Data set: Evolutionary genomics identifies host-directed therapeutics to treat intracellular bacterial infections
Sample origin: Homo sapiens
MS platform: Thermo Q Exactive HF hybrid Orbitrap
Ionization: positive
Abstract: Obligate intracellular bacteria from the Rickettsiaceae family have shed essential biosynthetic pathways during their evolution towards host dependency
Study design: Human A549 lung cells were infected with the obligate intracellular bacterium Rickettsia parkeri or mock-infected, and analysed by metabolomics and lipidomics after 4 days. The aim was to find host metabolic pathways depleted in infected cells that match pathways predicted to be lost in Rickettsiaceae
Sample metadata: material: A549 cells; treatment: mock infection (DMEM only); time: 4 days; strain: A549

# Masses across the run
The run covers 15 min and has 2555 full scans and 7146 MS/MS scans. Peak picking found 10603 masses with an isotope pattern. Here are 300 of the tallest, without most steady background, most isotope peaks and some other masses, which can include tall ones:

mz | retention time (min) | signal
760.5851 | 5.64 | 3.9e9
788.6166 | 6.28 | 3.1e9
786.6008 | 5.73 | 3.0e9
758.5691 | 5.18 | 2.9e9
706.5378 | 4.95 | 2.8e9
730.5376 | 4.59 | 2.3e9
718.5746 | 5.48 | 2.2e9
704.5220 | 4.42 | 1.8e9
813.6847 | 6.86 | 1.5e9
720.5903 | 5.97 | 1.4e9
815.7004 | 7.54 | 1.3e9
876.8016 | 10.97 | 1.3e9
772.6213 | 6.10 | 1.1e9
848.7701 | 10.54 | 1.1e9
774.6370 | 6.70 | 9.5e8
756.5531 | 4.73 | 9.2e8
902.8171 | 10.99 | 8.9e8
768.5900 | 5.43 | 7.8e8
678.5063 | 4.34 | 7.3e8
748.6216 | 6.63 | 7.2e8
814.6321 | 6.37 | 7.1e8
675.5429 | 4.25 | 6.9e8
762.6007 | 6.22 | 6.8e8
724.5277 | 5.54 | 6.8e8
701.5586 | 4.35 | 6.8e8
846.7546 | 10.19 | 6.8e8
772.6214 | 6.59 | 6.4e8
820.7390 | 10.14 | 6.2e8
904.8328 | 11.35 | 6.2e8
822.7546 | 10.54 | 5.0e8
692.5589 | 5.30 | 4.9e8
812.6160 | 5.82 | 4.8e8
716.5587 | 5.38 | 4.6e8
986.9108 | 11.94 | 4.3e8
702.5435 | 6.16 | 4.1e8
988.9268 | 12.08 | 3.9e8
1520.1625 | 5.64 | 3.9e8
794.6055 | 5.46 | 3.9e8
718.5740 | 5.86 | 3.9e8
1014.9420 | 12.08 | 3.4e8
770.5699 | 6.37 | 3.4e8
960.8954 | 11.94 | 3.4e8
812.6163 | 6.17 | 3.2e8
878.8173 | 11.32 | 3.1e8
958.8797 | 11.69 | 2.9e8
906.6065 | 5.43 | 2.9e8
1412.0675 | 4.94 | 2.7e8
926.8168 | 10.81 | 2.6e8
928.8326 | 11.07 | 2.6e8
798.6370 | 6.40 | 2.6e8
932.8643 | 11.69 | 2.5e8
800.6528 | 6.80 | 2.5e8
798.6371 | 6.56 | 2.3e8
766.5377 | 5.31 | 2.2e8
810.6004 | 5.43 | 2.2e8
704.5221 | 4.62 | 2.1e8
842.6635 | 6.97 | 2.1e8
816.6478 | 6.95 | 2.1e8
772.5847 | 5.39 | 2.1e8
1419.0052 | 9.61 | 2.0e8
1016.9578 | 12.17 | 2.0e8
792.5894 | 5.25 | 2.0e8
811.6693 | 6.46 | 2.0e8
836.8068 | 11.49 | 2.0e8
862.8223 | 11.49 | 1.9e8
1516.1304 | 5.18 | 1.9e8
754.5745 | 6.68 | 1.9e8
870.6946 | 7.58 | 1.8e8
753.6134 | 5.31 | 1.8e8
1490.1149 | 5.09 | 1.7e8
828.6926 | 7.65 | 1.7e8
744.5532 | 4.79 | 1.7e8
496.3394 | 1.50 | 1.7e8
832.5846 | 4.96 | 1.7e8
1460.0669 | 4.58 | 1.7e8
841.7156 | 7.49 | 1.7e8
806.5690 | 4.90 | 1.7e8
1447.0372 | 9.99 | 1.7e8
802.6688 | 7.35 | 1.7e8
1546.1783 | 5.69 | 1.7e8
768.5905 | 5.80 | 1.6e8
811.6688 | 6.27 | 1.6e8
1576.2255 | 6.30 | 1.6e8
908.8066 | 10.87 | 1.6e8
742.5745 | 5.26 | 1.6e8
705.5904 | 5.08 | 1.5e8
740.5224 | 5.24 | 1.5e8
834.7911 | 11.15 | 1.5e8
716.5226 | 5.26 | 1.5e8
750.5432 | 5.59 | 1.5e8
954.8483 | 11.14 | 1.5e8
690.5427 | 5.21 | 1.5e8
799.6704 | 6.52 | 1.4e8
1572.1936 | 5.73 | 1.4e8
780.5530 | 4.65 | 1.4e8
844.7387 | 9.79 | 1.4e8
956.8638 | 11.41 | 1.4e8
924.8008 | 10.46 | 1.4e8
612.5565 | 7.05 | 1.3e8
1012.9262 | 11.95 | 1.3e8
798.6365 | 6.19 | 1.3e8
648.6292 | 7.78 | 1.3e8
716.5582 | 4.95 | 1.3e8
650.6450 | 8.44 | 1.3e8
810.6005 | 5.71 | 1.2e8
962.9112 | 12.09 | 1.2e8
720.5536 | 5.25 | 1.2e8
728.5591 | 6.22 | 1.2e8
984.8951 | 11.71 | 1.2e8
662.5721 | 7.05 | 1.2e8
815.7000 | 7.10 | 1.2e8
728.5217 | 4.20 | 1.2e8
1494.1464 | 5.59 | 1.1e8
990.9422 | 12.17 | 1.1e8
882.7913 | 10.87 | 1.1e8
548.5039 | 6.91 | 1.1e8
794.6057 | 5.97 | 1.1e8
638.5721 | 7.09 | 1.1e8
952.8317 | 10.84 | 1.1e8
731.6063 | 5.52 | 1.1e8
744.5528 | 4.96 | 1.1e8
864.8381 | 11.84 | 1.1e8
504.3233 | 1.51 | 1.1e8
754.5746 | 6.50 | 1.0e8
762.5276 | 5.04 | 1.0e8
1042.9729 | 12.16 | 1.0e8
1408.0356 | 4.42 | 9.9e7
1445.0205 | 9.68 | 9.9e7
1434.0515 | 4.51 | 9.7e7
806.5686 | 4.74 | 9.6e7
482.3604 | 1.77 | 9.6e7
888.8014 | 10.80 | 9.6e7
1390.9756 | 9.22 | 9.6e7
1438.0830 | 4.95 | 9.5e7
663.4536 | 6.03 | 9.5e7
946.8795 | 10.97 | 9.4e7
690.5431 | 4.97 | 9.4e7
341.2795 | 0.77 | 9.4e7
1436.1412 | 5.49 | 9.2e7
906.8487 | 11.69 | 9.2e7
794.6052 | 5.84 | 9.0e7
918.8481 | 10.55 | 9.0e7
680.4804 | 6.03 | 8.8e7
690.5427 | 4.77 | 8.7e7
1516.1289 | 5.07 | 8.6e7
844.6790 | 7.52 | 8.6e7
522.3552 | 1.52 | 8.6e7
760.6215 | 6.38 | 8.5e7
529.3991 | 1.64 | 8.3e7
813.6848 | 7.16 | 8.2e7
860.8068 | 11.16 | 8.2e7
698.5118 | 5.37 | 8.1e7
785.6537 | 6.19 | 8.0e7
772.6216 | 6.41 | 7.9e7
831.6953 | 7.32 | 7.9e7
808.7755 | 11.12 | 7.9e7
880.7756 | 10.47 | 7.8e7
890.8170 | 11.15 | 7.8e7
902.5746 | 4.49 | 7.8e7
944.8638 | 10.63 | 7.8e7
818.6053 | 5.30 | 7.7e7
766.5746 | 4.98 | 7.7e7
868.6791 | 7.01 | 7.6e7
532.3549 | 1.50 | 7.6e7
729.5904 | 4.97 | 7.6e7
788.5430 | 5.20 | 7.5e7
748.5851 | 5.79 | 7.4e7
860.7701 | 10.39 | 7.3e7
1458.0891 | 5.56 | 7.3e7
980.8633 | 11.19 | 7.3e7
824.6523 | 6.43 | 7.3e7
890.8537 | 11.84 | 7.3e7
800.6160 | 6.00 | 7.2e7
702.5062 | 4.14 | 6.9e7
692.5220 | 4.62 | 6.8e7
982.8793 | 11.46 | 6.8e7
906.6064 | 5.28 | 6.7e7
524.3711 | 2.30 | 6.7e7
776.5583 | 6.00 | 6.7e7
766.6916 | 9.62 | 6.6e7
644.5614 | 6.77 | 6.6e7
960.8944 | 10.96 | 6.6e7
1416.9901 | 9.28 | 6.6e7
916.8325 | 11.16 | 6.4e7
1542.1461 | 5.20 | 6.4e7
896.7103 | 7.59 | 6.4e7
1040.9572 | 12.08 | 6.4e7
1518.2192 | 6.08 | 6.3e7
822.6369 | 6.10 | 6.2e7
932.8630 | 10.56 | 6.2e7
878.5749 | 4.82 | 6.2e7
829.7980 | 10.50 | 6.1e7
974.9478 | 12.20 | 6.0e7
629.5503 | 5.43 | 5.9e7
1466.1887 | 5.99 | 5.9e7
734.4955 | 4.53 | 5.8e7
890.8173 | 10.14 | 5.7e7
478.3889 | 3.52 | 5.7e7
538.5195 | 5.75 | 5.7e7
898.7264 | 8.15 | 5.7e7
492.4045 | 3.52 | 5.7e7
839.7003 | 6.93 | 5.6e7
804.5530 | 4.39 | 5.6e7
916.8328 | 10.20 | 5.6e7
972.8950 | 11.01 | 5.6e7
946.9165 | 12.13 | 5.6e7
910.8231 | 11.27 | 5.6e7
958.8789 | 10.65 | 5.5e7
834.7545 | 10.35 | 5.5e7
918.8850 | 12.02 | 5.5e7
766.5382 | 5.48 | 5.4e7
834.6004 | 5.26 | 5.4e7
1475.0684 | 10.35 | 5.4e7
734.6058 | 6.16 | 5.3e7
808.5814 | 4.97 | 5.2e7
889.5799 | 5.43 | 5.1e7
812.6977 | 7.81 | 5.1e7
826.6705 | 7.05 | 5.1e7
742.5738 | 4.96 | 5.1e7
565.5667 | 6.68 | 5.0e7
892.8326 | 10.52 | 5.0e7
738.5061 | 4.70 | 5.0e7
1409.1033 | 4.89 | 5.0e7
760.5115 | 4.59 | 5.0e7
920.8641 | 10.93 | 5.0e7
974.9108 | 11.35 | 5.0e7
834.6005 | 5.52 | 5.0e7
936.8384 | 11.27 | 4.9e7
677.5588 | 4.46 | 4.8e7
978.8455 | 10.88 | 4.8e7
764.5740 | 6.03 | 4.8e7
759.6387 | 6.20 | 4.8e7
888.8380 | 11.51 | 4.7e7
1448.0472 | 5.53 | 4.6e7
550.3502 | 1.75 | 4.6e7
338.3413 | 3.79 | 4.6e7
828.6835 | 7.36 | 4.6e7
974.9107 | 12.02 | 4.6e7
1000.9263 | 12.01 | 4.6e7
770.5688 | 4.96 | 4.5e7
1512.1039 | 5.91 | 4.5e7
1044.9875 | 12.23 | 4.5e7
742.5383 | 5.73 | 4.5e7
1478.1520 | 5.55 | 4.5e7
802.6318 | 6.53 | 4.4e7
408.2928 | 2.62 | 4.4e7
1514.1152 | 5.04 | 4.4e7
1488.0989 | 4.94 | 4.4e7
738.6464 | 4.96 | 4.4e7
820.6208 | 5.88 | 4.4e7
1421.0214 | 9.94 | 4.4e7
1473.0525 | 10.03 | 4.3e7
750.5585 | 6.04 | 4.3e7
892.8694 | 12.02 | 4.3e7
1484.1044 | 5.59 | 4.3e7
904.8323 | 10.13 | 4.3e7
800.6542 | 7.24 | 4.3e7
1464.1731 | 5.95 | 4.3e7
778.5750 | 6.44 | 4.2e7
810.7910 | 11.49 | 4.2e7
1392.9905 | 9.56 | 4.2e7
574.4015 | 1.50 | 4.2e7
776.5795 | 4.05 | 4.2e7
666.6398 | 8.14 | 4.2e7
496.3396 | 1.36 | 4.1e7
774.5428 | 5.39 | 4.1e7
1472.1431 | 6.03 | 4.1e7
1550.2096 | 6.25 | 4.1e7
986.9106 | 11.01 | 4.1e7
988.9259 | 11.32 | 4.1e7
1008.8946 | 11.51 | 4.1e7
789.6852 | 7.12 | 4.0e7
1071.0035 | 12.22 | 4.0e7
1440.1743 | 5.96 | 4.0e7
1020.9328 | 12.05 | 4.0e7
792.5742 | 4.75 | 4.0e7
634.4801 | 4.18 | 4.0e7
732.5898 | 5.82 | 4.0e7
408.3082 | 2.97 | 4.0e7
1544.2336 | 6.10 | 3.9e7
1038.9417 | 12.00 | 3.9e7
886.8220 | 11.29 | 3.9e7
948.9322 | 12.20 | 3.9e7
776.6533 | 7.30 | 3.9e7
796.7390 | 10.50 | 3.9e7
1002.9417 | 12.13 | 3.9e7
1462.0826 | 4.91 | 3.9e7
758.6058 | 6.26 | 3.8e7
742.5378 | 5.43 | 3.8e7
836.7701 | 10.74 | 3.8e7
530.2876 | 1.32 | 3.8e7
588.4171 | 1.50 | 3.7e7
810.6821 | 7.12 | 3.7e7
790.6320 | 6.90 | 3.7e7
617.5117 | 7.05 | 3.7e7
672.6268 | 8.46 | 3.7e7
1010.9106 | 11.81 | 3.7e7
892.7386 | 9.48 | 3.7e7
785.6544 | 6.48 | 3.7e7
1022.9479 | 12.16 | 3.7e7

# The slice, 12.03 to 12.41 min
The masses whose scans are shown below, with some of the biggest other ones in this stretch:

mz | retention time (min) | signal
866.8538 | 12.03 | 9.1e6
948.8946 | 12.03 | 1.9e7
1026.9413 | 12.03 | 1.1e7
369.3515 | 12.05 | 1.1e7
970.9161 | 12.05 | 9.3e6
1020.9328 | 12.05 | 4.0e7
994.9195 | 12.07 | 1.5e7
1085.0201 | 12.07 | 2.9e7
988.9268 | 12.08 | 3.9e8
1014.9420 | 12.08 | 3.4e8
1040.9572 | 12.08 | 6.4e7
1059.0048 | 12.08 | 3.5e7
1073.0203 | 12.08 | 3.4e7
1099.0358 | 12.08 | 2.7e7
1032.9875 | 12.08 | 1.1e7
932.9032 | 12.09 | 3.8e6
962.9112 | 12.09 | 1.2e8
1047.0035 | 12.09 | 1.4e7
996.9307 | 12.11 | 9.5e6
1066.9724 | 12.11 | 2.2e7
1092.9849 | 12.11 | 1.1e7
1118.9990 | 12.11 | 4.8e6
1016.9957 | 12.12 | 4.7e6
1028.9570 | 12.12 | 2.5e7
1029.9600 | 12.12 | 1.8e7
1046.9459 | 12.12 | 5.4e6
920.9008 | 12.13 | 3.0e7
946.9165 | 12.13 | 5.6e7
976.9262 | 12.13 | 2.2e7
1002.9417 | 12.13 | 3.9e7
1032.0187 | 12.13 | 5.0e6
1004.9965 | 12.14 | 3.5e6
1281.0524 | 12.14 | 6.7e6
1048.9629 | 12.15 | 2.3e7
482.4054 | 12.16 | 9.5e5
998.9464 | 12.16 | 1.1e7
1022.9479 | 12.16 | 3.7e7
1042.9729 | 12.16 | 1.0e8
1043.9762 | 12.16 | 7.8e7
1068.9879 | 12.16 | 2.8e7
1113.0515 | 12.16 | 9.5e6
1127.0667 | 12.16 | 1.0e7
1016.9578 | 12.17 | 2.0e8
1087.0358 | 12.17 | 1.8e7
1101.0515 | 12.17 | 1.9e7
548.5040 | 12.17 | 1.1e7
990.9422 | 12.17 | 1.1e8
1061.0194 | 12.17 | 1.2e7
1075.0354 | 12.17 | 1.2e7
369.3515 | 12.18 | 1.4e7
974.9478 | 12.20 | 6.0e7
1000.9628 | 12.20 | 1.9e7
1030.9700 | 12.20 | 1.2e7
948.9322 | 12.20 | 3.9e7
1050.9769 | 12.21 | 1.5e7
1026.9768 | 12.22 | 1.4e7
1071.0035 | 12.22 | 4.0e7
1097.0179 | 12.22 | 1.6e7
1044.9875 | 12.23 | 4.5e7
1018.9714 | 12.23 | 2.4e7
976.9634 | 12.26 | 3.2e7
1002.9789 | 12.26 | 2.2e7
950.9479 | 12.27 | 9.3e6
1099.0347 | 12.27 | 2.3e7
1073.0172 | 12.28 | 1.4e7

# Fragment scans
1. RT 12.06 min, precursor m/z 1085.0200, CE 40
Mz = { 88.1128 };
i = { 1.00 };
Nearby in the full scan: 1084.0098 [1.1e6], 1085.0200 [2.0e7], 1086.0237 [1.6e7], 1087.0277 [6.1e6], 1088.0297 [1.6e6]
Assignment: Best ion formula, uncertain: C70H134NO6+.

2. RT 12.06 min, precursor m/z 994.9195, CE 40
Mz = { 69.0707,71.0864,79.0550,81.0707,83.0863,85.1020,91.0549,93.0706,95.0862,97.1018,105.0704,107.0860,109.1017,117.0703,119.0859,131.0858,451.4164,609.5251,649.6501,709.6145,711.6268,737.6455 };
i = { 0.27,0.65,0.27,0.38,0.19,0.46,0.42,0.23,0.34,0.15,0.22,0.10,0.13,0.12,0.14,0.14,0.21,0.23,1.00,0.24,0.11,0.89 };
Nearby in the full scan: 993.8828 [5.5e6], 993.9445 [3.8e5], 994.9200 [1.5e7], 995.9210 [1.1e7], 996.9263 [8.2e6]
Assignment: Best ion formula, uncertain: C65H120NO5+. Another ion of the same compound would help confirm this.
Annotated peaks: 451.4164: C29H55O3+; 131.0858: C10H11+; 119.0859: C9H11+; 117.0703: C9H9+; 109.1017: C8H13+; 107.0860: C8H11+; 105.0704: C8H9+; 97.1018: C7H13+; 95.0862: C7H11+; 93.0706: C7H9+; 91.0549: C7H7+; 85.1020: C6H13+; 83.0863: C6H11+; 81.0707: C6H9+; 79.0550: C6H7+; 71.0864: C5H11+; 69.0707: C5H9+

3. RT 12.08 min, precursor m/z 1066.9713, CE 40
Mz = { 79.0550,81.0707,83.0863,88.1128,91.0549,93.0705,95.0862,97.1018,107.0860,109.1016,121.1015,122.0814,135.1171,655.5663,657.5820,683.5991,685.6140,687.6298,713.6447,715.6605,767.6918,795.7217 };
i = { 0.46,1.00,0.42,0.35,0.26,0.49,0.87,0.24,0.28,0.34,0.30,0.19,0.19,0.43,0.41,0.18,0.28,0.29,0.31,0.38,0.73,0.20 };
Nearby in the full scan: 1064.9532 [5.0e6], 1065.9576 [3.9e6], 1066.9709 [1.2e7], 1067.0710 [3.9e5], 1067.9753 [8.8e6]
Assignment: Best ion formula, uncertain: C69H128NO6+. A better scan would help confirm this.
Annotated peaks: 683.5991: C45H79O4+; 135.1171: C10H15+; 121.1015: C9H13+; 109.1016: C8H13+; 107.0860: C8H11+; 97.1018: C7H13+; 95.0862: C7H11+; 93.0705: C7H9+; 91.0549: C7H7+; 83.0863: C6H11+; 81.0707: C6H9+; 79.0550: C6H7+

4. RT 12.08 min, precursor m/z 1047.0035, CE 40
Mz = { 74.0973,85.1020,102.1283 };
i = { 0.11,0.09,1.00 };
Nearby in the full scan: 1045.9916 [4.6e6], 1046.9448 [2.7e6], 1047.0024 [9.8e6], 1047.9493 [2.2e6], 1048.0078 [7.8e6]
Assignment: Low-mass fragments fit 102.1283 C6H16N+, 85.1020 C6H13+, 74.0973 C4H12N+.

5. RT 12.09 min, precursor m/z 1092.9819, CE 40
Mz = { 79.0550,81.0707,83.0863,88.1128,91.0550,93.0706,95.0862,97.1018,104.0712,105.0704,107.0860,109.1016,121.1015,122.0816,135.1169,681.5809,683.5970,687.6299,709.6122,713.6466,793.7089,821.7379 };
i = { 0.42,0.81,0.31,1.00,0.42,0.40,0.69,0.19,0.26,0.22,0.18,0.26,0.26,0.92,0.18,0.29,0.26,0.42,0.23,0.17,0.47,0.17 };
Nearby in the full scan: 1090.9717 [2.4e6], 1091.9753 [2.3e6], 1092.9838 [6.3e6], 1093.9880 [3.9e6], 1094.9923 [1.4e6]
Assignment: Best ion formula, uncertain: C69H131NNaO6+. Another ion of the same compound would help confirm this.
Annotated peaks: 821.7379: C53H98NaO4+; 793.7089: C51H94NaO4+; 709.6122: C45H82NaO4+; 687.6299: C43H84NaO4+; 683.5970: C43H80NaO4+; 681.5809: C43H78NaO4+; 135.1169: C10H15+; 122.0816: C4H12NO3+; 121.1015: C9H13+; 109.1016: C8H13+; 107.0860: C8H11+; 105.0704: C8H9+; 104.0712: C4H10NO2+; 97.1018: C7H13+; 95.0862: C7H11+; 93.0706: C7H9+; 91.0550: C7H7+; 88.1128: C5H14N+; 83.0863: C6H11+; 81.0707: C6H9+; 79.0550: C6H7+

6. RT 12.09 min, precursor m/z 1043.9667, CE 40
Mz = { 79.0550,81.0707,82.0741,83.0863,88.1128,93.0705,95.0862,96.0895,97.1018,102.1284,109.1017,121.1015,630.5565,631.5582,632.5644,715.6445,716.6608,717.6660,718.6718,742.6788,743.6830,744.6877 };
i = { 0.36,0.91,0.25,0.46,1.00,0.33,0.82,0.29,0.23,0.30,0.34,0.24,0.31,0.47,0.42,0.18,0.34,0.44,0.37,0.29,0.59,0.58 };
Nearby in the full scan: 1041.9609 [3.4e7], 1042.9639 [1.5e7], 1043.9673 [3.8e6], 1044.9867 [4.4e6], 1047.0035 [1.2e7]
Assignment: Best ion formula, uncertain: C66H127N2O6+. Another ion of the same compound would help confirm this.
Annotated peaks: 743.6830: C48H89NO4+•; 717.6660: C46H87NO4+•; 716.6608: C46H86NO4+; 632.5644: C40H74NO4+; 631.5582: C40H73NO4+•; 121.1015: C9H13+; 109.1017: C8H13+; 102.1284: C6H16N+; 97.1018: C7H13+; 95.0862: C7H11+; 93.0705: C7H9+; 88.1128: C5H14N+; 83.0863: C6H11+; 81.0707: C6H9+; 79.0550: C6H7+

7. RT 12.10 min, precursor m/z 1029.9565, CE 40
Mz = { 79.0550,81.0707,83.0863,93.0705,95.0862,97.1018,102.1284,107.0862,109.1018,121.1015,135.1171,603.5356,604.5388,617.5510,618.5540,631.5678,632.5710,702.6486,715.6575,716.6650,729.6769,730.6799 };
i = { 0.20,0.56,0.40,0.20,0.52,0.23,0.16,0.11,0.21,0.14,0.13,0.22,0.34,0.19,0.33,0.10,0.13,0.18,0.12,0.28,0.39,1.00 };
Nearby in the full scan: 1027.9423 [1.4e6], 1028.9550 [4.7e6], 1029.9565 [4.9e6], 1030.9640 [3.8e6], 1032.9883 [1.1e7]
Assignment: Best ion formula, uncertain: C66H126NO6+. The selected precursor is its M+1 isotope peak.

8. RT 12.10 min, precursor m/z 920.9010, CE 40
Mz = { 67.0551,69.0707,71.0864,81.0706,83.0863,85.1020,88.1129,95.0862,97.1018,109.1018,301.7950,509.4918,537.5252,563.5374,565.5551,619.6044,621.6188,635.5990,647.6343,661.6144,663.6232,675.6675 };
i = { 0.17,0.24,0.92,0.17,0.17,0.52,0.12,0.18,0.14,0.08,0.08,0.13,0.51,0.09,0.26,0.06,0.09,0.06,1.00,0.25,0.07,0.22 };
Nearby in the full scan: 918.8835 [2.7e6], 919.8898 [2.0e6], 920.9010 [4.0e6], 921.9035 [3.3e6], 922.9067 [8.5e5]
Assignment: The ion is C59H118NO5+. Class: Glycerolipids.
Annotated peaks: 675.6675: C45H87O3+; 635.5990: C41H79O4+; 619.6044: C41H79O3+; 109.1018: C8H13+; 97.1018: C7H13+; 95.0862: C7H11+; 85.1020: C6H13+; 83.0863: C6H11+; 81.0706: C6H9+; 71.0864: C5H11+; 69.0707: C5H9+; 67.0551: C5H7+

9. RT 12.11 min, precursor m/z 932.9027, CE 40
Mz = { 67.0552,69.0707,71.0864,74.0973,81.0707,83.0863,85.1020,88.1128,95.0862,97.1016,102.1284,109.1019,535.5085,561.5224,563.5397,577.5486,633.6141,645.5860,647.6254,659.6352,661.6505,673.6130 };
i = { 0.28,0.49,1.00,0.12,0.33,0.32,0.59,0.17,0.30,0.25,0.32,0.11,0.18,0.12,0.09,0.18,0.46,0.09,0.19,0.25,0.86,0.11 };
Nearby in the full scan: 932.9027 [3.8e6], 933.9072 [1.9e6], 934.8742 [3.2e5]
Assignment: Low-mass fragments fit 109.1019 C8H13+, 102.1284 C6H16N+, 97.1016 C7H13+, 95.0862 C7H11+, 88.1128 C5H14N+, 85.1020 C6H13+, 83.0863 C6H11+, 81.0707 C6H9+, 74.0973 C4H12N+, 71.0864 C5H11+, 69.0707 C5H9+, 67.0552 C5H7+.

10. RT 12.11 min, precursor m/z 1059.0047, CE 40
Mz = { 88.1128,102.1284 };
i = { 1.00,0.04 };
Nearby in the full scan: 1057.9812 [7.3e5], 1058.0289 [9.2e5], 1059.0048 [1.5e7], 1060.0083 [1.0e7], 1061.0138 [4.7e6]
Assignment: Best ion formula, uncertain: C68H132NO6+. A better scan would help confirm this.

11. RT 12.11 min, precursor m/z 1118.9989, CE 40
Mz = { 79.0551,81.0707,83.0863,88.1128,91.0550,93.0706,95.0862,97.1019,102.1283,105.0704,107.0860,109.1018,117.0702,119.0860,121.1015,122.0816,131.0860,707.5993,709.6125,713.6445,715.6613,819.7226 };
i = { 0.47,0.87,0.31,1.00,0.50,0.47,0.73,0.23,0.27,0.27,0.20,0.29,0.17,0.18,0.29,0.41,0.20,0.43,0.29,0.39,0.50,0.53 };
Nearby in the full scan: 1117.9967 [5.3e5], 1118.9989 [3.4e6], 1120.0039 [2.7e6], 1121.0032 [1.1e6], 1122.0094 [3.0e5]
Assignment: Low-mass fragments fit 131.0860 C10H11+, 122.0816 C4H12NO3+, 121.1015 C9H13+, 119.0860 C9H11+, 117.0702 C9H9+, 109.1018 C8H13+, 107.0860 C8H11+, 105.0704 C8H9+, 102.1283 C6H16N+, 97.1019 C7H13+, 95.0862 C7H11+, 93.0706 C7H9+, 91.0550 C7H7+, 88.1128 C5H14N+, 83.0863 C6H11+, 81.0707 C6H9+, 79.0551 C6H7+. Possible markers: 91.0550 (benzyl or tropylium).

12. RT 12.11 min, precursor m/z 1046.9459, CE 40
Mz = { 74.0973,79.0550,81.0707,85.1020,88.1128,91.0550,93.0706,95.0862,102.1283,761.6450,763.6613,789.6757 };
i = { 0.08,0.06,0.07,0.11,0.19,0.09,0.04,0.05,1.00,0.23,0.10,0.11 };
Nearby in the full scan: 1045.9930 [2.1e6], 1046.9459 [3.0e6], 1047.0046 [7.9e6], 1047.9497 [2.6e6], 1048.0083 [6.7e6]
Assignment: Best ion formula, uncertain: C67H125NNaO5+. Another ion of the same compound would help confirm this. The spectrum may be mixed.
Annotated peaks: 789.6757: C51H90NaO4+; 763.6613: C49H88NaO4+; 761.6450: C49H86NaO4+; 102.1283: C6H16N+; 95.0862: C7H11+; 93.0706: C7H9+; 91.0550: C7H7+; 88.1128: C5H14N+; 85.1020: C6H13+; 81.0707: C6H9+; 79.0550: C6H7+; 74.0973: C4H12N+

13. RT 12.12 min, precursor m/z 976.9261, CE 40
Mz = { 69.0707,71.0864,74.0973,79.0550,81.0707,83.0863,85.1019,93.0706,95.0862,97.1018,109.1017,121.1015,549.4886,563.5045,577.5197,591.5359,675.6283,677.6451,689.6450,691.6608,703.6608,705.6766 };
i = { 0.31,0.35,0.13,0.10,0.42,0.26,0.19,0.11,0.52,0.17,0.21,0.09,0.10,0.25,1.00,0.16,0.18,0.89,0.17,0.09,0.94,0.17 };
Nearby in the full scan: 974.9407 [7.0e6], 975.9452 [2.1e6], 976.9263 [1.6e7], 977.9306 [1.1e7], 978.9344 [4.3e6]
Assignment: The ion is C62H122NO6+.

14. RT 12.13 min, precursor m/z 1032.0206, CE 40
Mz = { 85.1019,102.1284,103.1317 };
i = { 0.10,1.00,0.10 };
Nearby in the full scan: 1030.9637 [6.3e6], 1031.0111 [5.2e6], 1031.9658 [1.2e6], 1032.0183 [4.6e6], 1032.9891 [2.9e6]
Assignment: Low-mass fragments fit 102.1284 C6H16N+, 85.1019 C6H13+.

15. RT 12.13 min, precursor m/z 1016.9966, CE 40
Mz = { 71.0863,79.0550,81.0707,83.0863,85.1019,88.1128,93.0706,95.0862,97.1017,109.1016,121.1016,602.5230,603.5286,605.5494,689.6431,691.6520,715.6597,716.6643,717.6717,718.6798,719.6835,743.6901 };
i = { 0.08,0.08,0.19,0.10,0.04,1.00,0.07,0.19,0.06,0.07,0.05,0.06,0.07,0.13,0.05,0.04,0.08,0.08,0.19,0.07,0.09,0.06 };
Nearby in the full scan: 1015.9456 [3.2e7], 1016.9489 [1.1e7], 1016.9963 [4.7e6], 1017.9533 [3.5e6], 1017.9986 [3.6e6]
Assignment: Low-mass fragments fit 121.1016 C9H13+, 109.1016 C8H13+, 97.1017 C7H13+, 95.0862 C7H11+, 93.0706 C7H9+, 88.1128 C5H14N+, 83.0863 C6H11+, 81.0707 C6H9+, 79.0550 C6H7+, 71.0863 C5H11+. The spectrum may be mixed.

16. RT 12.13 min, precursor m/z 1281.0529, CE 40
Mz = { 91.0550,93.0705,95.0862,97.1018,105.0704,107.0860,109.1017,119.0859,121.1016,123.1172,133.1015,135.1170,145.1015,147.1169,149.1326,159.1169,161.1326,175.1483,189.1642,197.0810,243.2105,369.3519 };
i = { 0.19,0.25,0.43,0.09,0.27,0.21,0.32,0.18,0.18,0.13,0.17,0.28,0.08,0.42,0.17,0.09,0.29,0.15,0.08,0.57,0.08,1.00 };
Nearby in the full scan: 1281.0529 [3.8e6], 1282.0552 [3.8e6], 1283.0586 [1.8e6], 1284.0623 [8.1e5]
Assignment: Low-mass fragments fit 145.1015 C11H13+, 135.1170 C10H15+, 133.1015 C10H13+, 123.1172 C9H15+, 121.1016 C9H13+, 119.0859 C9H11+, 109.1017 C8H13+, 107.0860 C8H11+, 105.0704 C8H9+, 97.1018 C7H13+, 95.0862 C7H11+, 93.0705 C7H9+, 91.0550 C7H7+. Possible markers: 91.0550 (benzyl or tropylium).

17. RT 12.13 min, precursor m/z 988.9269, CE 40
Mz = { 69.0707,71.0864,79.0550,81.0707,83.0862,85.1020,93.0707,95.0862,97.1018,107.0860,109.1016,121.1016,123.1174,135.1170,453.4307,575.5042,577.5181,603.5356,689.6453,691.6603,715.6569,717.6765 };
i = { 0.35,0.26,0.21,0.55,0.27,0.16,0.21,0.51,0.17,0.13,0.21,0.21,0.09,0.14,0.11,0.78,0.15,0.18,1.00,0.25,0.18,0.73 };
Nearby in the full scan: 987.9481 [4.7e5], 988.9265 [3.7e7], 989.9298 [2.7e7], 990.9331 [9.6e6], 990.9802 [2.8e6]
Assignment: [M+NH4]+ of TG 60:2, C63H118O6 (rule-based lipid annotation).
Annotated peaks: 135.1170: C10H15+; 123.1174: C9H15+; 121.1016: C9H13+; 109.1016: C8H13+; 107.0860: C8H11+; 97.1018: C7H13+; 95.0862: C7H11+; 93.0707: C7H9+; 85.1020: C6H13+; 83.0862: C6H11+; 81.0707: C6H9+; 79.0550: C6H7+; 71.0864: C5H11+; 69.0707: C5H9+

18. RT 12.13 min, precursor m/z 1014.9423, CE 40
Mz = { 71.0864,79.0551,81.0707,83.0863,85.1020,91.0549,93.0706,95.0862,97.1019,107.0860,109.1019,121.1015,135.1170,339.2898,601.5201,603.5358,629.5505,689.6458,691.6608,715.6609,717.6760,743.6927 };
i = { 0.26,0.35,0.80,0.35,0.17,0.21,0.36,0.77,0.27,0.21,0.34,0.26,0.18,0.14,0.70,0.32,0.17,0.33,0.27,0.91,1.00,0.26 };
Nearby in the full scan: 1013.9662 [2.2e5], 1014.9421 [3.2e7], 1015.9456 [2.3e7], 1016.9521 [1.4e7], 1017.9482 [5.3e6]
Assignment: [M+NH4]+ of TG 62:3, C65H120O6 (rule-based lipid annotation). Only the total of carbons and double bonds is known.
Annotated peaks: 135.1170: C10H15+; 121.1015: C9H13+; 109.1019: C8H13+; 107.0860: C8H11+; 97.1019: C7H13+; 95.0862: C7H11+; 93.0706: C7H9+; 91.0549: C7H7+; 85.1020: C6H13+; 83.0863: C6H11+; 81.0707: C6H9+; 79.0551: C6H7+; 71.0864: C5H11+

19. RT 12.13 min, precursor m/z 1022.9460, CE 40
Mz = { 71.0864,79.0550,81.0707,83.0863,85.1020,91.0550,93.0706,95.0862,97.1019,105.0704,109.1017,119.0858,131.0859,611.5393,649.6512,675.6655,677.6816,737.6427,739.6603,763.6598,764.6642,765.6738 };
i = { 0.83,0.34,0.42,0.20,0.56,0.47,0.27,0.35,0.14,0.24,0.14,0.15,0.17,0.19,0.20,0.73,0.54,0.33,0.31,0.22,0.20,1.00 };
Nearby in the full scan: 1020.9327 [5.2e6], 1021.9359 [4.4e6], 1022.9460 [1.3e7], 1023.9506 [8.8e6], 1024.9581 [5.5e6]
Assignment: Best ion formula, uncertain: C65H125NNaO5+. Another ion of the same compound would help confirm this.
Annotated peaks: 739.6603: C47H88NaO4+; 675.6655: C43H88NaO3+; 649.6512: C43H85O3+; 611.5393: C39H72NaO3+; 131.0859: C10H11+; 119.0858: C9H11+; 109.1017: C8H13+; 105.0704: C8H9+; 97.1019: C7H13+; 95.0862: C7H11+; 93.0706: C7H9+; 91.0550: C7H7+; 85.1020: C6H13+; 83.0863: C6H11+; 81.0707: C6H9+; 79.0550: C6H7+; 71.0864: C5H11+

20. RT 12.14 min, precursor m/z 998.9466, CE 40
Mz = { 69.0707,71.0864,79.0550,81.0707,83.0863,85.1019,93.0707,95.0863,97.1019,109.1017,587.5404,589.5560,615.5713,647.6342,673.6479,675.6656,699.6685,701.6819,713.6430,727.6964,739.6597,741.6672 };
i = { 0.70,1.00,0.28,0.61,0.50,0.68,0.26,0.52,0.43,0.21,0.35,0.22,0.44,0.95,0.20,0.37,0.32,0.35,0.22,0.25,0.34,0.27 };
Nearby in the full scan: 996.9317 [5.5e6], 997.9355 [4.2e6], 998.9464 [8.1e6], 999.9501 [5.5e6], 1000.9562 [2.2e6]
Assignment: Low-mass fragments fit 109.1017 C8H13+, 97.1019 C7H13+, 95.0863 C7H11+, 93.0707 C7H9+, 85.1019 C6H13+, 83.0863 C6H11+, 81.0707 C6H9+, 79.0550 C6H7+, 71.0864 C5H11+, 69.0707 C5H9+.

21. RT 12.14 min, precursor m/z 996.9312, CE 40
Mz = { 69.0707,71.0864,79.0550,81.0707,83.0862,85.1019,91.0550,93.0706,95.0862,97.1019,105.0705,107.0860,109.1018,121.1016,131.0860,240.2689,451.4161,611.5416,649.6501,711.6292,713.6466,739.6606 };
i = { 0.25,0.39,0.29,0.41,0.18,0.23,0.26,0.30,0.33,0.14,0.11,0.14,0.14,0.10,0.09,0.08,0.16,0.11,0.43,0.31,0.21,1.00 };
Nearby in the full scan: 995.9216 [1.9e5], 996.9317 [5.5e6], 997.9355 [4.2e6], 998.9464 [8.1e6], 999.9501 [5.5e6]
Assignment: The ion is C65H122NO5+. Another ion of the same compound would help confirm this.
Annotated peaks: 713.6466: C47H85O4+; 611.5416: C41H71O3+; 451.4161: C29H55O3+; 131.0860: C10H11+; 121.1016: C9H13+; 109.1018: C8H13+; 107.0860: C8H11+; 105.0705: C8H9+; 97.1019: C7H13+; 95.0862: C7H11+; 93.0706: C7H9+; 91.0550: C7H7+; 85.1019: C6H13+; 83.0862: C6H11+; 81.0707: C6H9+; 79.0550: C6H7+; 71.0864: C5H11+; 69.0707: C5H9+

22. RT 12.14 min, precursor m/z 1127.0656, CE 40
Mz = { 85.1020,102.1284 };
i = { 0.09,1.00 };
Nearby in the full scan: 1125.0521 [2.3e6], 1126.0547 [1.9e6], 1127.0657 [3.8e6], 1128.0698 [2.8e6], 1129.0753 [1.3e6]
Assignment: Best ion formula, uncertain: C73H140NO6+. A better scan would help confirm this.
Annotated peaks: 85.1020: C6H13+

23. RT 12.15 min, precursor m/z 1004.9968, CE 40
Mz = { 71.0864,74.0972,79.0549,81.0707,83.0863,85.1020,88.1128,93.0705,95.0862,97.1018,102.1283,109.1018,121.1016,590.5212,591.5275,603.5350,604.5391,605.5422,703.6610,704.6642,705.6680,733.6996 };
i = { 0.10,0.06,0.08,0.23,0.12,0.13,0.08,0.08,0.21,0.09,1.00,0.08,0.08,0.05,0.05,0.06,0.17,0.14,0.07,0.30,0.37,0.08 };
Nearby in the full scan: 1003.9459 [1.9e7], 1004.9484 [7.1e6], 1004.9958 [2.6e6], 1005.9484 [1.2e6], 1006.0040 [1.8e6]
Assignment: Low-mass fragments fit 121.1016 C9H13+, 109.1018 C8H13+, 102.1283 C6H16N+, 97.1018 C7H13+, 95.0862 C7H11+, 93.0705 C7H9+, 88.1128 C5H14N+, 85.1020 C6H13+, 83.0863 C6H11+, 81.0707 C6H9+, 79.0549 C6H7+, 74.0972 C4H12N+, 71.0864 C5H11+. The spectrum may be mixed.

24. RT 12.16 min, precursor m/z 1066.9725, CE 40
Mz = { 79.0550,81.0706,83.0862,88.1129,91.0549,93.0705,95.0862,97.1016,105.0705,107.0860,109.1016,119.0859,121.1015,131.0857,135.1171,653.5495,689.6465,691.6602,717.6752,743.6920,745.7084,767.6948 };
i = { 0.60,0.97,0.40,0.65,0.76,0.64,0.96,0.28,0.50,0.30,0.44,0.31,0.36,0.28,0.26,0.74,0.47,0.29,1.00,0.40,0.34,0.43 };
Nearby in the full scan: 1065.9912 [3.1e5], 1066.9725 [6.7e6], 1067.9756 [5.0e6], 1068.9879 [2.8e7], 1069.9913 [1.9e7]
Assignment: Best ion formula, uncertain: C69H128NO6+.
Annotated peaks: 767.6948: C51H91O4+; 689.6465: C45H85O4+; 135.1171: C10H15+; 131.0857: C10H11+; 121.1015: C9H13+; 119.0859: C9H11+; 109.1016: C8H13+; 107.0860: C8H11+; 105.0705: C8H9+; 97.1016: C7H13+; 95.0862: C7H11+; 93.0705: C7H9+; 91.0549: C7H7+; 83.0862: C6H11+; 81.0706: C6H9+; 79.0550: C6H7+

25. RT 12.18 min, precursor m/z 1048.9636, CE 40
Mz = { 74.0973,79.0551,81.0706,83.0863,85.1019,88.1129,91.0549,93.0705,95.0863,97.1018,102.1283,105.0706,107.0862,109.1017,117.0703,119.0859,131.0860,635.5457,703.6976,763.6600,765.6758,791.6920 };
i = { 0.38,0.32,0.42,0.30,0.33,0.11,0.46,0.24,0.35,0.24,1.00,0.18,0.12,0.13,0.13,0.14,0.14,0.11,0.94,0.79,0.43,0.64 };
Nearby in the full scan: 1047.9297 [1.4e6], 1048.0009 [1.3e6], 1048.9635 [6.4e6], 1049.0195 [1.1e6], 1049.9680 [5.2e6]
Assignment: Best ion formula, uncertain: C67H127NNaO5+. Another ion of the same compound would help confirm this.
Annotated peaks: 791.6920: C51H92NaO4+; 765.6758: C49H90NaO4+; 763.6600: C49H88NaO4+; 703.6976: C45H92NaO3+; 131.0860: C10H11+; 119.0859: C9H11+; 117.0703: C9H9+; 109.1017: C8H13+; 107.0862: C8H11+; 105.0706: C8H9+; 102.1283: C6H16N+; 97.1018: C7H13+; 95.0863: C7H11+; 93.0705: C7H9+; 91.0549: C7H7+; 88.1129: C5H14N+; 85.1019: C6H13+; 83.0863: C6H11+; 81.0706: C6H9+; 79.0551: C6H7+; 74.0973: C4H12N+

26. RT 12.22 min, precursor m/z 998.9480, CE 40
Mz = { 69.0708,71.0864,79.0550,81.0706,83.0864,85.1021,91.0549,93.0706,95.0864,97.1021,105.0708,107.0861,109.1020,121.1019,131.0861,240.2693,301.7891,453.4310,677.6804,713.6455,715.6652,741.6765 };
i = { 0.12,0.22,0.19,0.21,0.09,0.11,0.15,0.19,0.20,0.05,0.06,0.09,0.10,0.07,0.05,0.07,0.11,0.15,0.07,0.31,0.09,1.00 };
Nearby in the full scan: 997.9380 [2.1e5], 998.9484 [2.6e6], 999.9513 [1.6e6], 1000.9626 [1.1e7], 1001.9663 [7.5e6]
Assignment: Low-mass fragments fit 131.0861 C10H11+, 121.1019 C9H13+, 109.1020 C8H13+, 107.0861 C8H11+, 105.0708 C8H9+, 97.1021 C7H13+, 95.0864 C7H11+, 93.0706 C7H9+, 91.0549 C7H7+, 85.1021 C6H13+, 83.0864 C6H11+, 81.0706 C6H9+, 79.0550 C6H7+, 71.0864 C5H11+, 69.0708 C5H9+.

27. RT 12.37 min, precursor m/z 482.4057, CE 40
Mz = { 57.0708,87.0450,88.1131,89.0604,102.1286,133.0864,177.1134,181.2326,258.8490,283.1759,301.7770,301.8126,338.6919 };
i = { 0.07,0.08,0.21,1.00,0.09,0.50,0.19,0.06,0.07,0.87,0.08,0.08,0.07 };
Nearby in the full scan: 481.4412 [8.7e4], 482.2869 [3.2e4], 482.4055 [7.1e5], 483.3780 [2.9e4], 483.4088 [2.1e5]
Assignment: The ion is C25H56NO7+. Class: Organooxygen compounds.
Annotated peaks: 283.1759: C12H27O7+; 87.0450: C4H7O2+; 57.0708: C4H9+

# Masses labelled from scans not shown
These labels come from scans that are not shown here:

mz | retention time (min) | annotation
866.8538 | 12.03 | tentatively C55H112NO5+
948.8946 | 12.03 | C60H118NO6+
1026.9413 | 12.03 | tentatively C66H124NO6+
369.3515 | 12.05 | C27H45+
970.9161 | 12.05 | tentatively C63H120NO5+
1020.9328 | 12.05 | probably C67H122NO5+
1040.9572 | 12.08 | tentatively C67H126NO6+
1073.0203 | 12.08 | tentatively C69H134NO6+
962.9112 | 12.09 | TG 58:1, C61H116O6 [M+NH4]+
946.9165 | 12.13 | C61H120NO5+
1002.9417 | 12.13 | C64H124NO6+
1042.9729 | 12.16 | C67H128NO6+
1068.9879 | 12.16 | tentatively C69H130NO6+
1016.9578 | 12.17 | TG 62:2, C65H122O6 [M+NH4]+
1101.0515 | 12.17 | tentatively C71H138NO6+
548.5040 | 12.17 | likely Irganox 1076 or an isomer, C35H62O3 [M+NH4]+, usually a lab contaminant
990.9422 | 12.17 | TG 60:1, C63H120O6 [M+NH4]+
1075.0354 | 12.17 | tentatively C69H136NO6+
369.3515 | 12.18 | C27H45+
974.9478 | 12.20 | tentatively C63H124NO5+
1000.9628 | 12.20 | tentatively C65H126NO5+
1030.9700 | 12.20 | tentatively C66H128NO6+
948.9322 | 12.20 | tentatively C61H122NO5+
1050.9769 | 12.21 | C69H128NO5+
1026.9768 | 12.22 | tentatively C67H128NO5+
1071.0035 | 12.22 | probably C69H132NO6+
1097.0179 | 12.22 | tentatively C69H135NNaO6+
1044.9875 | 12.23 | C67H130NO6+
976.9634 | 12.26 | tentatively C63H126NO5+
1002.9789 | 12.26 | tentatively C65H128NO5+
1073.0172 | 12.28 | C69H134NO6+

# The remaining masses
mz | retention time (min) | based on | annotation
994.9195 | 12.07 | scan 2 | tentatively C65H120NO5+
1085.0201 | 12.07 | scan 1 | tentatively C70H134NO6+
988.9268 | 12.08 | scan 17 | TG 60:2, C63H118O6 [M+NH4]+
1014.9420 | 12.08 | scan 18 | TG 62:3, C65H120O6 [M+NH4]+
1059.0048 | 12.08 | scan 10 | tentatively C68H132NO6+
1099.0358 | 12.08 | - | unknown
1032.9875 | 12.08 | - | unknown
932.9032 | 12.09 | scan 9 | unknown
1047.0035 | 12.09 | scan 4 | unknown
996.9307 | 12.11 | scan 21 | probably C65H122NO5+
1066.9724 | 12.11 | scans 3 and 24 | tentatively C69H128NO6+
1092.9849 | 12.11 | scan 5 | tentatively C69H131NNaO6+
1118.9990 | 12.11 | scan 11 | unknown
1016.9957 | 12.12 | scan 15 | unknown
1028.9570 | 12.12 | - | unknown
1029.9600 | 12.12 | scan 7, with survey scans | probably an isotope peak of 1028.9570
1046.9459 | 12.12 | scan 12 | tentatively C67H125NNaO5+ (the spectrum may be mixed)
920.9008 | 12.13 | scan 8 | C59H118NO5+
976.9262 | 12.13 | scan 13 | probably C62H122NO6+
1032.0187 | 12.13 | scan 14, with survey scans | probably an isotope peak of 1031.0107
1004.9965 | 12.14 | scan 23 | unknown
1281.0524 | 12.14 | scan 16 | unknown
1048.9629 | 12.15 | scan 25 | tentatively C67H127NNaO5+
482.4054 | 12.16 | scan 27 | C25H56NO7+
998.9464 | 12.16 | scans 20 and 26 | unknown
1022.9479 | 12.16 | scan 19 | tentatively C65H125NNaO5+
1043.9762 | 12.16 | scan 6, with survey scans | probably an isotope peak of 1042.9729, and not the ion that its scan alone suggests
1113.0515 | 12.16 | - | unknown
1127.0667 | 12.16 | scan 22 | tentatively C73H140NO6+
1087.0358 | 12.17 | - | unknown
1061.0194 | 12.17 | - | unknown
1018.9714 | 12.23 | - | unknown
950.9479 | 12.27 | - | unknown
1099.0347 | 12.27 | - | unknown